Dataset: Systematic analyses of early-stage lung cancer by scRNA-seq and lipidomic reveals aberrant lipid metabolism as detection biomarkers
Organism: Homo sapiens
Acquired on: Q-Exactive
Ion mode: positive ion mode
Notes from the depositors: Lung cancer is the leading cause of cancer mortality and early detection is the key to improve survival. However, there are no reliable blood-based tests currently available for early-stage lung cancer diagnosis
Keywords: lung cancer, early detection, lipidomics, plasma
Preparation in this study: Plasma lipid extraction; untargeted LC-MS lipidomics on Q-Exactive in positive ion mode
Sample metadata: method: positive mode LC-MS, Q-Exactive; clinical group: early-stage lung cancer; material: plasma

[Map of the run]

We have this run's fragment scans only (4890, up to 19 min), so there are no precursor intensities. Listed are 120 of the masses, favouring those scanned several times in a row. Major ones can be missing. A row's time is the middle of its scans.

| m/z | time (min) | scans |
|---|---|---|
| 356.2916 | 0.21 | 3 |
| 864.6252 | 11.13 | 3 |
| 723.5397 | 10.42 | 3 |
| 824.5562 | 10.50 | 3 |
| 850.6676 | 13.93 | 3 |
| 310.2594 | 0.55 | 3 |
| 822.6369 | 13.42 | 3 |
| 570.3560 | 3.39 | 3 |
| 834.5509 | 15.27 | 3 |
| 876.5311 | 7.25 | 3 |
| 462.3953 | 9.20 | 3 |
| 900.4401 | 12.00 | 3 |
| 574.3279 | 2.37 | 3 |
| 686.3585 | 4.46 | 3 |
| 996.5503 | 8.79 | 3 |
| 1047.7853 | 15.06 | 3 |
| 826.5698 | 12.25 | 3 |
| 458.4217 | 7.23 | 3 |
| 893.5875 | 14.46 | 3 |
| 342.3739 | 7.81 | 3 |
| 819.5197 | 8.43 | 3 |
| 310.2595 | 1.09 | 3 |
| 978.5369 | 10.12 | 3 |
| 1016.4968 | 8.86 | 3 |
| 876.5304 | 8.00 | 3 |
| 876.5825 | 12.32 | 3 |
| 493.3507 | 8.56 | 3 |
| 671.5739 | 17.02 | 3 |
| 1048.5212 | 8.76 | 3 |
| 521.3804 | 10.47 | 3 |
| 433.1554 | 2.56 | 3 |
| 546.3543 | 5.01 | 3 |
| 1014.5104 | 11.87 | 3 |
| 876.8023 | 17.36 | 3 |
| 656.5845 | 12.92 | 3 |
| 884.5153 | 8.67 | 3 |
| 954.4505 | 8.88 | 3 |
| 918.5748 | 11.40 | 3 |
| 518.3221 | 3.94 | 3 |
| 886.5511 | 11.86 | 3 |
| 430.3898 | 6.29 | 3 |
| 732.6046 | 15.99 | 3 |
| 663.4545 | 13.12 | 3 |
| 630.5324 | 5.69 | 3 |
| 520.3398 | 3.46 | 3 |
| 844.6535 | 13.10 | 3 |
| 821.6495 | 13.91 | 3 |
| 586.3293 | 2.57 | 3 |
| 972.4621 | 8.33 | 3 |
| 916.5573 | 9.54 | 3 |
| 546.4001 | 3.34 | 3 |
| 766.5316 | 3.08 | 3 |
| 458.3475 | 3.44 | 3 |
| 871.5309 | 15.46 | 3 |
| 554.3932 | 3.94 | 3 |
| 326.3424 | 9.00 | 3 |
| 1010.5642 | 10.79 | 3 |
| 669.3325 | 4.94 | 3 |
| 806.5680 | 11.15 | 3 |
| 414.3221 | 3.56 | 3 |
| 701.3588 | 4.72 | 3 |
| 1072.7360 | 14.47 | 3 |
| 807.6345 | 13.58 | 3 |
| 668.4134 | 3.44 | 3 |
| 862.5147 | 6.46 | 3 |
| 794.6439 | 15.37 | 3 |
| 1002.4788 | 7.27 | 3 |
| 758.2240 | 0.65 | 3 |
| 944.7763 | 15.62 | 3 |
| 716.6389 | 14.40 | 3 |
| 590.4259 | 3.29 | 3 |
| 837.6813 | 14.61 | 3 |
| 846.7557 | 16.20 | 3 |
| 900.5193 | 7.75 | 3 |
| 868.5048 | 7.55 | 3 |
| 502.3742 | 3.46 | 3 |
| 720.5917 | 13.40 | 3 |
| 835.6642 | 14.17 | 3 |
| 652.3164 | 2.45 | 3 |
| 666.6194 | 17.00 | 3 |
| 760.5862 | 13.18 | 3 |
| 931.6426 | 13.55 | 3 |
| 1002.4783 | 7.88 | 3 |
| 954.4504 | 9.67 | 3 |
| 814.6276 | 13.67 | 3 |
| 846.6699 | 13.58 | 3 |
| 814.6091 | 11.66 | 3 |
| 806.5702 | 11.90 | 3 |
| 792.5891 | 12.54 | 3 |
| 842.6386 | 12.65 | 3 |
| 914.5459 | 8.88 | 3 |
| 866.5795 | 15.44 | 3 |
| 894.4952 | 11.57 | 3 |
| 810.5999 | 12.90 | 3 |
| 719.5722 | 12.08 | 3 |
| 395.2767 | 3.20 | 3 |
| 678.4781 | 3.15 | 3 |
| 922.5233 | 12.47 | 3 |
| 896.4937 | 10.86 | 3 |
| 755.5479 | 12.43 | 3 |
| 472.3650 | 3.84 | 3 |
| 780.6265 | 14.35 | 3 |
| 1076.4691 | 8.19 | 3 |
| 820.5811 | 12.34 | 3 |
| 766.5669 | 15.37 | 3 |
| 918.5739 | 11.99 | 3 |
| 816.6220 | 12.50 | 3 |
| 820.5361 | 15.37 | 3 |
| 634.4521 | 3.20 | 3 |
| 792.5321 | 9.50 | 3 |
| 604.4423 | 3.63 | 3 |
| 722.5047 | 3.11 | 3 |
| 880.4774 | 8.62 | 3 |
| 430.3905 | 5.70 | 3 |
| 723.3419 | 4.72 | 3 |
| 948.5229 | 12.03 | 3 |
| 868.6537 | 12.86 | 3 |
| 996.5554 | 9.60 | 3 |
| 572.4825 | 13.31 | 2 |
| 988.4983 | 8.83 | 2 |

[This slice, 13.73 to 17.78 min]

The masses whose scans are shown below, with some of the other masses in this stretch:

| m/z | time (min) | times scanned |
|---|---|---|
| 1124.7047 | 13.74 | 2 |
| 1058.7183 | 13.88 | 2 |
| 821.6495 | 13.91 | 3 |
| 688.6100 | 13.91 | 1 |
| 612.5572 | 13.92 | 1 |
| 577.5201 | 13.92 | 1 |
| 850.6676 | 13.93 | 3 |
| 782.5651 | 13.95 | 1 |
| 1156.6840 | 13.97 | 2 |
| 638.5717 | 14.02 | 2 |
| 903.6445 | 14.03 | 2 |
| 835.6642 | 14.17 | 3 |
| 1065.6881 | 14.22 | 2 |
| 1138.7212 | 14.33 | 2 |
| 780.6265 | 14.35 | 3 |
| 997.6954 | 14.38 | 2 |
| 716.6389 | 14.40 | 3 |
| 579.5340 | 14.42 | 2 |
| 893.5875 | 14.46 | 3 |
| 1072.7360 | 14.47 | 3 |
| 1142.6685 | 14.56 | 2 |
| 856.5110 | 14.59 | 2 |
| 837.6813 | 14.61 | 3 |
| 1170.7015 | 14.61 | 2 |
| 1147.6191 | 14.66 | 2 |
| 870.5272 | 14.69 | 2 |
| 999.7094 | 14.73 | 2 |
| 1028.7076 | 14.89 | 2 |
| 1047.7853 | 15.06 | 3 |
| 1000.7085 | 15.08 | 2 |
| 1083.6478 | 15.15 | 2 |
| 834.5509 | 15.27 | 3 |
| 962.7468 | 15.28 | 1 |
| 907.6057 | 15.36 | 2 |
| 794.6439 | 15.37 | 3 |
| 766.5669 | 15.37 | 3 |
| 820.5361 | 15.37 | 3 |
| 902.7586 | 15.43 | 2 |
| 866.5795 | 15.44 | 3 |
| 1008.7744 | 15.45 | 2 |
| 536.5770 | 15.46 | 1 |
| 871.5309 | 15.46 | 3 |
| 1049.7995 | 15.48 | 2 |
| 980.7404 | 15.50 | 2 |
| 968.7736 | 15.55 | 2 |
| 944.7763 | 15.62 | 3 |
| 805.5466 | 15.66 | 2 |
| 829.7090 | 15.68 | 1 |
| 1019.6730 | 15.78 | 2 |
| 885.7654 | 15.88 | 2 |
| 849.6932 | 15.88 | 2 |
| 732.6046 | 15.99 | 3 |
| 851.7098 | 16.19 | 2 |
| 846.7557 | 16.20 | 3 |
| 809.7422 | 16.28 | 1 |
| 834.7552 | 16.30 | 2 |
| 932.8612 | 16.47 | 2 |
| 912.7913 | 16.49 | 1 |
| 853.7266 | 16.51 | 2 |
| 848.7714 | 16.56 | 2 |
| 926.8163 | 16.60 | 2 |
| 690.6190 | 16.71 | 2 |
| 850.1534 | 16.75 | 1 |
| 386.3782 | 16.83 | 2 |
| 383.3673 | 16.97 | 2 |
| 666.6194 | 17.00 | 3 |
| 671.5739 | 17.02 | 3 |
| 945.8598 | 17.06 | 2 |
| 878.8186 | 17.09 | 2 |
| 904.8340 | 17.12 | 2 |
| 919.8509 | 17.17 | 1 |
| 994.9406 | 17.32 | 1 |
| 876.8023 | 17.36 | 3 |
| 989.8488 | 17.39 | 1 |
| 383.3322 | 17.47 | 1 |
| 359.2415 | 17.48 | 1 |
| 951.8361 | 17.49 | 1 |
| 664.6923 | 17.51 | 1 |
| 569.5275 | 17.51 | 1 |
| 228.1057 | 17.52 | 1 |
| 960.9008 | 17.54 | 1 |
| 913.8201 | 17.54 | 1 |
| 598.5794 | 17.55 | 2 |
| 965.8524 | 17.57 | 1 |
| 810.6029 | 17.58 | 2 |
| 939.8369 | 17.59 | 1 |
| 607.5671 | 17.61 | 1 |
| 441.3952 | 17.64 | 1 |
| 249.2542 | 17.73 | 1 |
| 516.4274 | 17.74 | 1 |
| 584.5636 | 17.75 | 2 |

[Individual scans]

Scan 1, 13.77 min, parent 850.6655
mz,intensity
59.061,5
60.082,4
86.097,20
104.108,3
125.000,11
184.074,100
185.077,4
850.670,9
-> Level 3: PC O-42:5 | C50H92NO7P | [M+H]+.
Annotated peaks:
- 86.097 C5H12N+
- 125.000 C2H6O4P+
- 184.074 C5H15NO4P+
- 850.670 C50H93NO7P+ (precursor)

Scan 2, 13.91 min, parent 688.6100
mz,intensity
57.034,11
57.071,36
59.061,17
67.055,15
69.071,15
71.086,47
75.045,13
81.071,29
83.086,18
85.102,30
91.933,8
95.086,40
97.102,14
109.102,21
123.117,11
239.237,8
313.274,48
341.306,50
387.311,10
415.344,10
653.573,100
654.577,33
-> C40H82NO7+; most likely C40H78O7 as [M+NH4]+. No structure assigned.
Ranked candidates for C40H78O7 [M+NH4]+:
- 11% CCCCCCCCCCCCCCCCCC(=O)OCC(O)COCC(O)COC(=O)CCCCCCCCCCCCCCC (in silico)
- 8% CCCCCCCCCCCCCCCCCC(=O)OCC(COC(=O)CCCCCCCCCCCCCCC)OCC(O)CO
- 6% CCCCCCCCCCCCCCCCCC(=O)OCC(CO)OC(CO)COC(=O)CCCCCCCCCCCCCCC
- 75% not listed
Annotated peaks:
- 57.034 C3H5O+
- 57.071 C4H9+
- 67.055 C5H7+
- 69.071 C5H9+
- 71.086 C5H11+
- 75.045 C3H7O2+
- 81.071 C6H9+
- 83.086 C6H11+
- 85.102 C6H13+
- 95.086 C7H11+
- 97.102 C7H13+
- 109.102 C8H13+
- 123.117 C9H15+
- 239.237 C16H31O+
- 313.274 C19H37O3+
- 341.306 C21H41O3+
- 387.311 C22H43O5+
- 415.344 C24H47O5+
- 653.573 C40H77O6+ (H2O + NH3 lost)

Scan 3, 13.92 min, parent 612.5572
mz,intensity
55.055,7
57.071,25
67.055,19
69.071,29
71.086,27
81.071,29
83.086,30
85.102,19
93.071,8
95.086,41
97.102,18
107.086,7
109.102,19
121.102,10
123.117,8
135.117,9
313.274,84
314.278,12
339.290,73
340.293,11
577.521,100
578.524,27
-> DG 16:0_18:1, C37H70O5, [M+NH4]+; diacylglycerol by its class-specific fragments.
Annotated peaks:
- 55.055 C4H7+
- 57.071 C4H9+
- 67.055 C5H7+
- 69.071 C5H9+
- 71.086 C5H11+
- 81.071 C6H9+
- 83.086 C6H11+
- 85.102 C6H13+
- 93.071 C7H9+
- 95.086 C7H11+
- 97.102 C7H13+
- 107.086 C8H11+
- 109.102 C8H13+
- 121.102 C9H13+
- 123.117 C9H15+
- 135.117 C10H15+
- 313.274 C19H37O3+
- 339.290 C21H39O3+
- 577.521 C37H69O4+ (H2O + NH3 lost)

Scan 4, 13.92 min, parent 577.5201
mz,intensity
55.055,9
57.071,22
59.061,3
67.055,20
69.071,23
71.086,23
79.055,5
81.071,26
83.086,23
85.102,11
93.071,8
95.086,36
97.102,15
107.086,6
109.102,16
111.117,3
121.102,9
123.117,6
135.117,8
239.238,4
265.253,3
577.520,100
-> Elutes with scan 3, and together they fit one molecule, C37H70O5, as [M+NH4]+ there and [M+H-H2O]+ here. So this ion is probably C37H69O4+.
Annotated peaks:
- 55.055 C4H7+
- 57.071 C4H9+
- 67.055 C5H7+
- 69.071 C5H9+
- 71.086 C5H11+
- 79.055 C6H7+
- 81.071 C6H9+
- 83.086 C6H11+
- 85.102 C6H13+
- 93.071 C7H9+
- 95.086 C7H11+
- 97.102 C7H13+
- 107.086 C8H11+
- 109.102 C8H13+
- 111.117 C8H15+
- 121.102 C9H13+
- 123.117 C9H15+
- 135.117 C10H15+
- 239.238 C16H31O+
- 265.253 C18H33O+
- 577.520 C37H69O4+ (precursor)

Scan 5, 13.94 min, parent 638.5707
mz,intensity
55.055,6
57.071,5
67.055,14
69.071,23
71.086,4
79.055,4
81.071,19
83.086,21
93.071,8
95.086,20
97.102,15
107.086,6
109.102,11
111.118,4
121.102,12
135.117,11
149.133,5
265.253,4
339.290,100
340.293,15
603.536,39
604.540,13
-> Fragments are those of a diacylglycerol. Mass fits DG 18:1_18:1, C39H72O5, as [M+NH4]+.
Annotated peaks:
- 55.055 C4H7+
- 57.071 C4H9+
- 67.055 C5H7+
- 69.071 C5H9+
- 71.086 C5H11+
- 79.055 C6H7+
- 81.071 C6H9+
- 83.086 C6H11+
- 93.071 C7H9+
- 95.086 C7H11+
- 97.102 C7H13+
- 107.086 C8H11+
- 109.102 C8H13+
- 111.118 C8H15+
- 121.102 C9H13+
- 135.117 C10H15+
- 149.133 C11H17+
- 265.253 C18H33O+
- 339.290 C21H39O3+
- 603.536 C39H71O4+ (H2O + NH3 lost)

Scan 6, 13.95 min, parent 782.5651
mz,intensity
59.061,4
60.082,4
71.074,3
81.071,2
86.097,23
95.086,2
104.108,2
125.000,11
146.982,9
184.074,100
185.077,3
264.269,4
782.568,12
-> Ion formula C42H82NNaO8P+; adduct and structure open.
Annotated peaks:
- 60.082 C3H10N+
- 86.097 C5H12N+
- 146.982 C2H5NaO4P+
- 782.568 C42H82NNaO8P+ (precursor)

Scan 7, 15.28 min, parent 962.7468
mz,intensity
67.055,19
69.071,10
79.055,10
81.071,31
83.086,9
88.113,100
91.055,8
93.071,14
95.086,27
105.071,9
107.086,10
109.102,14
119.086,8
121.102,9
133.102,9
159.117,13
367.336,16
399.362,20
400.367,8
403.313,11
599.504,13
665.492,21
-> Fragments with one fitting formula: 133.102 C10H13+, 121.102 C9H13+, 119.086 C9H11+, 109.102 C8H13+, 107.086 C8H11+, 105.071 C8H9+, 95.086 C7H11+, 93.071 C7H9+, 91.055 C7H7+, 88.113 C5H14N+, 83.086 C6H11+, 81.071 C6H9+, 79.055 C6H7+, 69.071 C5H9+, 67.055 C5H7+.

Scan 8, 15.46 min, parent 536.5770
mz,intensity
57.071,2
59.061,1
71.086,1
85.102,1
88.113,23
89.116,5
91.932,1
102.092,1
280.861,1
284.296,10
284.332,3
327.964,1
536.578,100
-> C36H74NO+; most likely C36H73NO as [M+H]+. No structure assigned.
Ranked candidates for C36H73NO [M+H]+:
- 45% N-octadecyloctadecanamide, CCCCCCCCCCCCCCCCCCNC(=O)CCCCCCCCCCCCCCCCC
- 3% CCCCCCCCCCCCCCCCCCCCCCCCCCCCCCC(=O)NCCCCC (in silico)
- 52% not listed
Annotated peaks:
- 57.071 C4H9+
- 71.086 C5H11+
- 88.113 C5H14N+
- 284.296 C18H38NO+
- 284.332 C19H42N+
- 536.578 C36H74NO+ (precursor)

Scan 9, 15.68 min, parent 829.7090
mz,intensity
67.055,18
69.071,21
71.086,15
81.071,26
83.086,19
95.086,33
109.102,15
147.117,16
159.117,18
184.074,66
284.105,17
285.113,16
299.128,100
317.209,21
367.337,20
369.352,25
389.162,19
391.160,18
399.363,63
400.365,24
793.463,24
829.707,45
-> Fragments with one fitting formula: 109.102 C8H13+, 95.086 C7H11+, 83.086 C6H11+, 81.071 C6H9+, 71.086 C5H11+, 69.071 C5H9+, 67.055 C5H7+.

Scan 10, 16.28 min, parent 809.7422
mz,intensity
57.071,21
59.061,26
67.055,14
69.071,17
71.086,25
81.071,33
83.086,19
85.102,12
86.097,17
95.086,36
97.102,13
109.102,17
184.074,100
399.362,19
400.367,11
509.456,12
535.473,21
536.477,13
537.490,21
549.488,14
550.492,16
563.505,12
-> Fragments with one fitting formula: 109.102 C8H13+, 97.102 C7H13+, 95.086 C7H11+, 86.097 C5H12N+, 85.102 C6H13+, 83.086 C6H11+, 81.071 C6H9+, 71.086 C5H11+, 69.071 C5H9+, 67.055 C5H7+, 59.061 C2H7N2+, 57.071 C4H9+.

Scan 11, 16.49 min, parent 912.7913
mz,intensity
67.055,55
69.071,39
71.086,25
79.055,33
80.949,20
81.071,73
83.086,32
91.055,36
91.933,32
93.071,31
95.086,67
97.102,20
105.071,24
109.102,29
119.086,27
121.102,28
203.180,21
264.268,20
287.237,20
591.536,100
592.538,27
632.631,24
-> Ion formula probably C58H104NO6+.

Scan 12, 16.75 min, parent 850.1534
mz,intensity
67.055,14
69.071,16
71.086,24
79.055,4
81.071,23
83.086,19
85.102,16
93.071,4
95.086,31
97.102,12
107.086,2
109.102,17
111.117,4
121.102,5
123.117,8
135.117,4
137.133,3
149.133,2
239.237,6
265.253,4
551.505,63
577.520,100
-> Fragments with one fitting formula: 123.117 C9H15+, 109.102 C8H13+, 97.102 C7H13+, 95.086 C7H11+, 85.102 C6H13+, 83.086 C6H11+, 81.071 C6H9+, 71.086 C5H11+, 69.071 C5H9+, 67.055 C5H7+.

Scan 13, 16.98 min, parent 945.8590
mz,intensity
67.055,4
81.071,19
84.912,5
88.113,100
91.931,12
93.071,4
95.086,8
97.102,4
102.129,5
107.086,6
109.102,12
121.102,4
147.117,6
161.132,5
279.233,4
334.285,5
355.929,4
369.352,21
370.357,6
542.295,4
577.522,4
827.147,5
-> Ion formula C59H113N2O6+; adduct and structure open. This ion alone may not settle the call.
Annotated peaks:
- 81.071 C6H9+
- 88.113 C5H14N+
- 95.086 C7H11+
- 102.129 C6H16N+
- 107.086 C8H11+
- 109.102 C8H13+
- 147.117 C11H15+
- 161.132 C12H17+
- 279.233 C18H31O2+

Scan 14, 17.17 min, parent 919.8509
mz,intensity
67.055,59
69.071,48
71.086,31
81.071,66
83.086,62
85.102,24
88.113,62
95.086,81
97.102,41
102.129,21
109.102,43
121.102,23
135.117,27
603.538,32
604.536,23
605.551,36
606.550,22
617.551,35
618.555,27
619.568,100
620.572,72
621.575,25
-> Ion formula probably C57H111N2O6+. This ion alone may not settle the call.
Annotated peaks:
- 67.055 C5H7+
- 69.071 C5H9+
- 71.086 C5H11+
- 81.071 C6H9+
- 83.086 C6H11+
- 85.102 C6H13+
- 88.113 C5H14N+
- 95.086 C7H11+
- 97.102 C7H13+
- 102.129 C6H16N+
- 109.102 C8H13+
- 121.102 C9H13+
- 135.117 C10H15+
- 604.536 C38H70NO4+
- 606.550 C38H72NO4+

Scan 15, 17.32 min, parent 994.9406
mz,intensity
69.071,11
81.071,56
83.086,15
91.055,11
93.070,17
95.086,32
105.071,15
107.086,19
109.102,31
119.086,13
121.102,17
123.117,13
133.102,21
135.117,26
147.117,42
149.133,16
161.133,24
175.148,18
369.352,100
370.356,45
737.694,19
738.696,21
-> Fragments with one fitting formula: 133.102 C10H13+, 123.117 C9H15+, 121.102 C9H13+, 119.086 C9H11+, 109.102 C8H13+, 107.086 C8H11+, 105.071 C8H9+, 95.086 C7H11+, 93.070 C7H9+, 91.055 C7H7+, 83.086 C6H11+, 81.071 C6H9+, 69.071 C5H9+.

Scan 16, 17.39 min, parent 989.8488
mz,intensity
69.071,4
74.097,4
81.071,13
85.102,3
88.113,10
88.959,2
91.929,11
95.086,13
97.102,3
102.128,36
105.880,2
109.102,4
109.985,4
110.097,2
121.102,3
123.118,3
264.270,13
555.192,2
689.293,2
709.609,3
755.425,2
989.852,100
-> Ion formula C63H114NaO6+; adduct and structure open.

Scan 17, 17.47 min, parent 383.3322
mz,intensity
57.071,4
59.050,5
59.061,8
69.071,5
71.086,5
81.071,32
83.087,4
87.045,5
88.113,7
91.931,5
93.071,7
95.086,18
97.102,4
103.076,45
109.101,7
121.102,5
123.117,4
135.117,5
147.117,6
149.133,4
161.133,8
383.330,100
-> Ion formula C27H43O+; adduct and structure open. A better scan would help confirm this.
Annotated peaks:
- 57.071 C4H9+
- 59.050 C3H7O+
- 69.071 C5H9+
- 71.086 C5H11+
- 81.071 C6H9+
- 83.087 C6H11+
- 93.071 C7H9+
- 95.086 C7H11+
- 97.102 C7H13+
- 109.101 C8H13+
- 121.102 C9H13+
- 123.117 C9H15+
- 135.117 C10H15+
- 147.117 C11H15+
- 149.133 C11H17+
- 161.133 C12H17+
- 383.330 C27H43O+ (precursor)

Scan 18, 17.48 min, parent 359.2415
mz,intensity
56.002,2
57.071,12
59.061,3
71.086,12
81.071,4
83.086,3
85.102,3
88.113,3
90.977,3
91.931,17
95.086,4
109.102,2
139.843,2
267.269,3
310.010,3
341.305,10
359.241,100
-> Ion formula C17H36NaO6+; adduct and structure open. This ion alone may not settle the call.

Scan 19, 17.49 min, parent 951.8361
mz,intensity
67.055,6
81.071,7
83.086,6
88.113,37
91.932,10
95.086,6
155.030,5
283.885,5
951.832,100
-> Ion formula C60H112NaO6+; adduct and structure open. This ion alone may not settle the call.

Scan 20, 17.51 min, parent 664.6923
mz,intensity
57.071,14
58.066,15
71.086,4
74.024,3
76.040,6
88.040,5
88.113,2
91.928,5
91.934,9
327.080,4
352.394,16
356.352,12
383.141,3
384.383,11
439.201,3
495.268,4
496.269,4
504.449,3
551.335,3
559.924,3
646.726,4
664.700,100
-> Formula candidates: C44H90NO2+ 0.46. Fragments with one fitting formula: 88.113 C5H14N+, 88.040 C3H6NO2+, 76.040 C2H6NO2+, 74.024 C2H4NO2+, 71.086 C5H11+, 58.066 C3H8N+, 57.071 C4H9+.

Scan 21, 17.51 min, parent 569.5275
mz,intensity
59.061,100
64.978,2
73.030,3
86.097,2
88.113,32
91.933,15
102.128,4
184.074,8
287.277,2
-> Ion formula probably C34H69N2O4+. This ion alone may not settle the call.
Annotated peaks:
- 59.061 C2H7N2+
- 88.113 C5H14N+
- 102.128 C6H16N+

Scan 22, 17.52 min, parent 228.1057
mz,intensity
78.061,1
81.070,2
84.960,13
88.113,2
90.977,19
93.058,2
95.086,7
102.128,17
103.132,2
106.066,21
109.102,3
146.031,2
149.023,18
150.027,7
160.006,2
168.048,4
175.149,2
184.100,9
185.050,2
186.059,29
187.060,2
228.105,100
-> Ion formula probably C11H18NO2S+. This spectrum alone may not be enough to confirm it.

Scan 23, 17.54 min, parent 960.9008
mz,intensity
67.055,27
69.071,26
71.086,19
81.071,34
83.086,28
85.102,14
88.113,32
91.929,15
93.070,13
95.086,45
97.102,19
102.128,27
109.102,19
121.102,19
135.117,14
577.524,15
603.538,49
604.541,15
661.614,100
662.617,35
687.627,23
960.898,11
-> Ion formula C61H118NO6+; adduct and structure open.
Annotated peaks:
- 67.055 C5H7+
- 69.071 C5H9+
- 71.086 C5H11+
- 81.071 C6H9+
- 83.086 C6H11+
- 85.102 C6H13+
- 93.070 C7H9+
- 95.086 C7H11+
- 97.102 C7H13+
- 109.102 C8H13+
- 121.102 C9H13+
- 135.117 C10H15+
- 577.524 C37H69O4+
- 603.538 C39H71O4+
- 661.614 C43H81O4+
- 687.627 C45H83O4+
- 960.898 C61H118NO6+ (precursor)

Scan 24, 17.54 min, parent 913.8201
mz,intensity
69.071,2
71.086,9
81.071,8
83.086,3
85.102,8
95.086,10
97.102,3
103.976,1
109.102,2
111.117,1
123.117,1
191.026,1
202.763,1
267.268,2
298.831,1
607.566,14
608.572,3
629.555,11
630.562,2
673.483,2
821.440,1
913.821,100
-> Ion formula probably C57H110NaO6+.
Annotated peaks:
- 69.071 C5H9+
- 71.086 C5H11+
- 81.071 C6H9+
- 83.086 C6H11+
- 85.102 C6H13+
- 95.086 C7H11+
- 97.102 C7H13+
- 109.102 C8H13+
- 111.117 C8H15+
- 123.117 C9H15+
- 267.268 C18H35O+
- 629.555 C39H74NaO4+
- 913.821 C57H110NaO6+ (precursor)

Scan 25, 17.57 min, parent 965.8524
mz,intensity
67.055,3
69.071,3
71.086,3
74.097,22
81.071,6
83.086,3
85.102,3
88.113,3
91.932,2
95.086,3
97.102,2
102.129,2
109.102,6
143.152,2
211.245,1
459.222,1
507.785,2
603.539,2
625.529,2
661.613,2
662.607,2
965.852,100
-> Ion formula C61H114NaO6+; adduct and structure open. Class: Glycerolipids. This ion alone may not settle the call.
Annotated peaks:
- 67.055 C5H7+
- 69.071 C5H9+
- 71.086 C5H11+
- 81.071 C6H9+
- 83.086 C6H11+
- 85.102 C6H13+
- 95.086 C7H11+
- 97.102 C7H13+
- 109.102 C8H13+
- 965.852 C61H114NaO6+ (precursor)

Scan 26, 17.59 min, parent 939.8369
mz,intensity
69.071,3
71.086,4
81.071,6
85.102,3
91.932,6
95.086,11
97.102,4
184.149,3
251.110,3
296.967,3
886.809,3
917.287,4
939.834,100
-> A weak lead: HexCer 50:2;O2, C56H107NO8, [M+NH4]+. A better scan would help confirm this.
Annotated peaks:
- 69.071 C5H9+
- 71.086 C5H11+
- 81.071 C6H9+
- 85.102 C6H13+
- 95.086 C7H11+
- 97.102 C7H13+
- 251.110 C17H15O2+
- 886.809 C53H108NO8+ (C3H3N lost)
- 939.834 C56H111N2O8+ (precursor)

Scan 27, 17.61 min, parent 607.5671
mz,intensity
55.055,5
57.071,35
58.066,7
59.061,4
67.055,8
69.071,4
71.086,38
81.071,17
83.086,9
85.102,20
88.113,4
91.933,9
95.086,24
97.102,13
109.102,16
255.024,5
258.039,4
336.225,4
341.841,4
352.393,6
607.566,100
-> C39H75O4+; most likely C39H76O5 as [M+H-H2O]+. No structure assigned. Class: Glycerolipids.
Annotated peaks:
- 55.055 C4H7+
- 57.071 C4H9+
- 67.055 C5H7+
- 69.071 C5H9+
- 71.086 C5H11+
- 81.071 C6H9+
- 83.086 C6H11+
- 85.102 C6H13+
- 95.086 C7H11+
- 97.102 C7H13+
- 109.102 C8H13+
- 607.566 C39H75O4+ (precursor)

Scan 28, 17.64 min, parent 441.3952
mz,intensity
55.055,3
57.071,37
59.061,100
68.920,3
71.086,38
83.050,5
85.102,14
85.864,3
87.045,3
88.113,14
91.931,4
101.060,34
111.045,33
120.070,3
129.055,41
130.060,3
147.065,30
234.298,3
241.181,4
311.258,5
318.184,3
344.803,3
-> C27H53O4+; most likely C27H52O4 as [M+H]+. No structure assigned. Class: Fatty Acyls.
Ranked candidates for C27H52O4 [M+H]+:
- 14% CCCCCCCCCCCCCOC(=O)CCCCC(=O)OCCCCCCCC (in silico)
- 86% not listed
Annotated peaks:
- 57.071 C4H9+
- 71.086 C5H11+
- 83.050 C5H7O+
- 85.102 C6H13+
- 101.060 C5H9O2+
- 111.045 C6H7O2+
- 129.055 C6H9O3+
- 147.065 C6H11O4+
- 241.181 C14H25O3+
- 311.258 C19H35O3+

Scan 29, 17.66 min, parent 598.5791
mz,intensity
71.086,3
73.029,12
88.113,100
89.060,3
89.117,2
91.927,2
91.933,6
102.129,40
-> Ion formula probably C37H76NO4+.
Annotated peaks:
- 73.029 C3H5O2+

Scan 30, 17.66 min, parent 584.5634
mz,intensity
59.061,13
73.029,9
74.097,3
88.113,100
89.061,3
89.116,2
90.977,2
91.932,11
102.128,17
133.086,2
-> Formula candidates: C36H74NO4+ 0.75. Fragments with one fitting formula: 102.128 C6H16N+, 88.113 C5H14N+, 73.029 C3H5O2+.

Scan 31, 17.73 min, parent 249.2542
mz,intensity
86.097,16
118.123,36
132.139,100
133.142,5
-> Fragments with one fitting formula: 132.139 C7H18NO+, 118.123 C6H16NO+.

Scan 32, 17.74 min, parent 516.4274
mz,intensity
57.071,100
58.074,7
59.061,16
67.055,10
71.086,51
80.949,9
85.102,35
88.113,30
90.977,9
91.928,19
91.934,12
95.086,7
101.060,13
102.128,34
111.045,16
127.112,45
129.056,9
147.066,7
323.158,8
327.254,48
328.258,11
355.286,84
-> Formula candidates: C29H58NO6+ 0.69. If C29H58NO6+: assigned ions: 355.286 C21H39O4+, 327.254 C19H35O4+, 147.066 C6H11O4+, 129.056 C6H9O3+, 127.112 C8H15O+, 111.045 C6H7O2+, 101.060 C5H9O2+, 95.086 C7H11+, 85.102 C6H13+, 71.086 C5H11+, 67.055 C5H7+, 57.071 C4H9+.

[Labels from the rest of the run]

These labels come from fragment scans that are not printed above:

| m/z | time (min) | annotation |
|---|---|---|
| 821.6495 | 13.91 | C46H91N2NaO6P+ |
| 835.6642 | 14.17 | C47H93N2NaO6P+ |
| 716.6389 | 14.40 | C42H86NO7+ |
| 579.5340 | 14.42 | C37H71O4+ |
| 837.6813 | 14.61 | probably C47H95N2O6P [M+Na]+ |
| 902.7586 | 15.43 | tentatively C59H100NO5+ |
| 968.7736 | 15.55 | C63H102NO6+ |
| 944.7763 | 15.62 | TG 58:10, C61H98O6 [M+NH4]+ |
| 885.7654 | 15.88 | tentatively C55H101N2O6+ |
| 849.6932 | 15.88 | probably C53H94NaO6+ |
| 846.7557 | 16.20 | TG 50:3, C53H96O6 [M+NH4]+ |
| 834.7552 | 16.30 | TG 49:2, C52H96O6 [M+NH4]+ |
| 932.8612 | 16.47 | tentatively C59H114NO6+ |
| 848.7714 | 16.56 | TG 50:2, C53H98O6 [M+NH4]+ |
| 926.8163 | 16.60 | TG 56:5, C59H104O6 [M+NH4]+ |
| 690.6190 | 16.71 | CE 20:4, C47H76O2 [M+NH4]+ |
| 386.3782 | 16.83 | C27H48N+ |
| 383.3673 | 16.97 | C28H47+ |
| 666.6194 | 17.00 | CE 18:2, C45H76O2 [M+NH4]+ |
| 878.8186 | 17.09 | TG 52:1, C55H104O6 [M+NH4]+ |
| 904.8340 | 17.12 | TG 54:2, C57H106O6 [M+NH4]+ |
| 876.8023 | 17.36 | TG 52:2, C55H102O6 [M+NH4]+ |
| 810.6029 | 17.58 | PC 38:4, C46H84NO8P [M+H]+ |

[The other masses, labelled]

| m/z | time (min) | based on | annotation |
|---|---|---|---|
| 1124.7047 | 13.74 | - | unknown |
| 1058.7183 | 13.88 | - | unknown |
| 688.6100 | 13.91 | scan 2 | probably C40H78O7 [M+NH4]+ |
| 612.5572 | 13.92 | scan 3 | DG 16:0_18:1, C37H70O5 [M+NH4]+ |
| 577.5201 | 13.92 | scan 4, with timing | probably [M+H-H2O]+ of the molecule that gives 612.5572 (DG 16:0_18:1) |
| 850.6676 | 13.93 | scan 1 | PC O-42:5, C50H92NO7P [M+H]+ |
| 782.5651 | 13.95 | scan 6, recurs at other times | C42H82NNaO8P+ (perhaps background, or a peak's tail) |
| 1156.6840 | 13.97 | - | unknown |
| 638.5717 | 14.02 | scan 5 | DG 18:1_18:1, C39H72O5 [M+NH4]+ |
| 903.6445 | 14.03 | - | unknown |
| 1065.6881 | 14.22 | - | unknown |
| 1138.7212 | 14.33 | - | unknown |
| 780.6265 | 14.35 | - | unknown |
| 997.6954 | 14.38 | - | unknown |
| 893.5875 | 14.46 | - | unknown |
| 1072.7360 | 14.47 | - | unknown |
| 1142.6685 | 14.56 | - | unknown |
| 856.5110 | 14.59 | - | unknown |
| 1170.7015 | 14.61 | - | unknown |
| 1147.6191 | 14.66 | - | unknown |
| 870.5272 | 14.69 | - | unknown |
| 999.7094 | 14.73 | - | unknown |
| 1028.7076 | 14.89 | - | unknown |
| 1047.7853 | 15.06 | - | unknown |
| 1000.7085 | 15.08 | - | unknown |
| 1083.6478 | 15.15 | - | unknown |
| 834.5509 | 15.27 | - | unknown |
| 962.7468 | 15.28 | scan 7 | unknown |
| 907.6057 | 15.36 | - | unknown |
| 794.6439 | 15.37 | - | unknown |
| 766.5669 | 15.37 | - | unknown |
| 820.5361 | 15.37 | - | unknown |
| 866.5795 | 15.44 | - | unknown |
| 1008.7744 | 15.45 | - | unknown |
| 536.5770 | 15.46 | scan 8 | probably C36H73NO [M+H]+ |
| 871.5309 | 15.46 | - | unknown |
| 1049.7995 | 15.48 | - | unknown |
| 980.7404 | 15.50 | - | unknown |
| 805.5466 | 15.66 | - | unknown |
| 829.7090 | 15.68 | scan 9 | unknown |
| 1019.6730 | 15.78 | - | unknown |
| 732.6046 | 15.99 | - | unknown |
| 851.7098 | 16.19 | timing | probably [M+Na]+ of the molecule that gives 846.7557 (TG 50:3) |
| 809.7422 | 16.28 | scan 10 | unknown |
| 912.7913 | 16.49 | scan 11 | perhaps an isotope peak of C58H104NO6+ |
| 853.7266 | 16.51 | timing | probably [M+Na]+ of the molecule that gives 848.7714 (TG 50:2) |
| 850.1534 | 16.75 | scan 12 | unknown |
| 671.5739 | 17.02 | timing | probably [M+Na]+ of the molecule that gives 666.6194 (CE 18:2) |
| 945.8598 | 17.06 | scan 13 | probably C59H113N2O6+ |
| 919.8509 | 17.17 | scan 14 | tentatively C57H111N2O6+ |
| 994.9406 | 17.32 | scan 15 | unknown |
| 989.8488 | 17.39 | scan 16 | probably C63H114NaO6+ |
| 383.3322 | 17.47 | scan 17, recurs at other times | probably C27H43O+ (perhaps background, or a peak's tail) |
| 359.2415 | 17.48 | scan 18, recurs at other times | probably C17H36NaO6+ (perhaps background, or a peak's tail) |
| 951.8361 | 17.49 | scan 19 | probably C60H112NaO6+ |
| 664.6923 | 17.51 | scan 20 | unknown |
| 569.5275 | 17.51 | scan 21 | tentatively C34H69N2O4+ |
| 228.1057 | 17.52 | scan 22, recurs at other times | tentatively C11H18NO2S+ (perhaps background, or a peak's tail) |
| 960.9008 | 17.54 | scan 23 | C61H118NO6+ |
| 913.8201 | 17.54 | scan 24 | tentatively C57H110NaO6+ |
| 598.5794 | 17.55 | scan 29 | tentatively C37H76NO4+ |
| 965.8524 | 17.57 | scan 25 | probably C61H114NaO6+ |
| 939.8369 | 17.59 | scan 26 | tentatively HexCer 50:2;O2, C56H107NO8 [M+NH4]+ |
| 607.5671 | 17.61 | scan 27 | probably C39H76O5 [M+H-H2O]+ |
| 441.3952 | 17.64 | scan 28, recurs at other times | probably C27H52O4 [M+H]+ (perhaps background, or a peak's tail) |
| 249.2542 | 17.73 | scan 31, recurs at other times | unknown (perhaps background, or a peak's tail) |
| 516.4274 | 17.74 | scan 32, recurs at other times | unknown (perhaps background, or a peak's tail) |
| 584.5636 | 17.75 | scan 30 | unknown |

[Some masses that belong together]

- At 13.92 min, 2 masses probably come from one molecule, DG 16:0_18:1 (C37H70O5): 612.5572 [M+NH4]+ and 577.5201 [M+H-H2O]+.
- At 16.20 min, 2 masses probably come from one molecule, TG 50:3 (C53H96O6): 846.7557 [M+NH4]+ and 851.7098 [M+Na]+.
- At 16.56 min, 2 masses probably come from one molecule, TG 50:2 (C53H98O6): 848.7714 [M+NH4]+ and 853.7266 [M+Na]+.
- At 17.00 min, 2 masses probably come from one molecule, CE 18:2 (C45H76O2): 666.6194 [M+NH4]+ and 671.5739 [M+Na]+.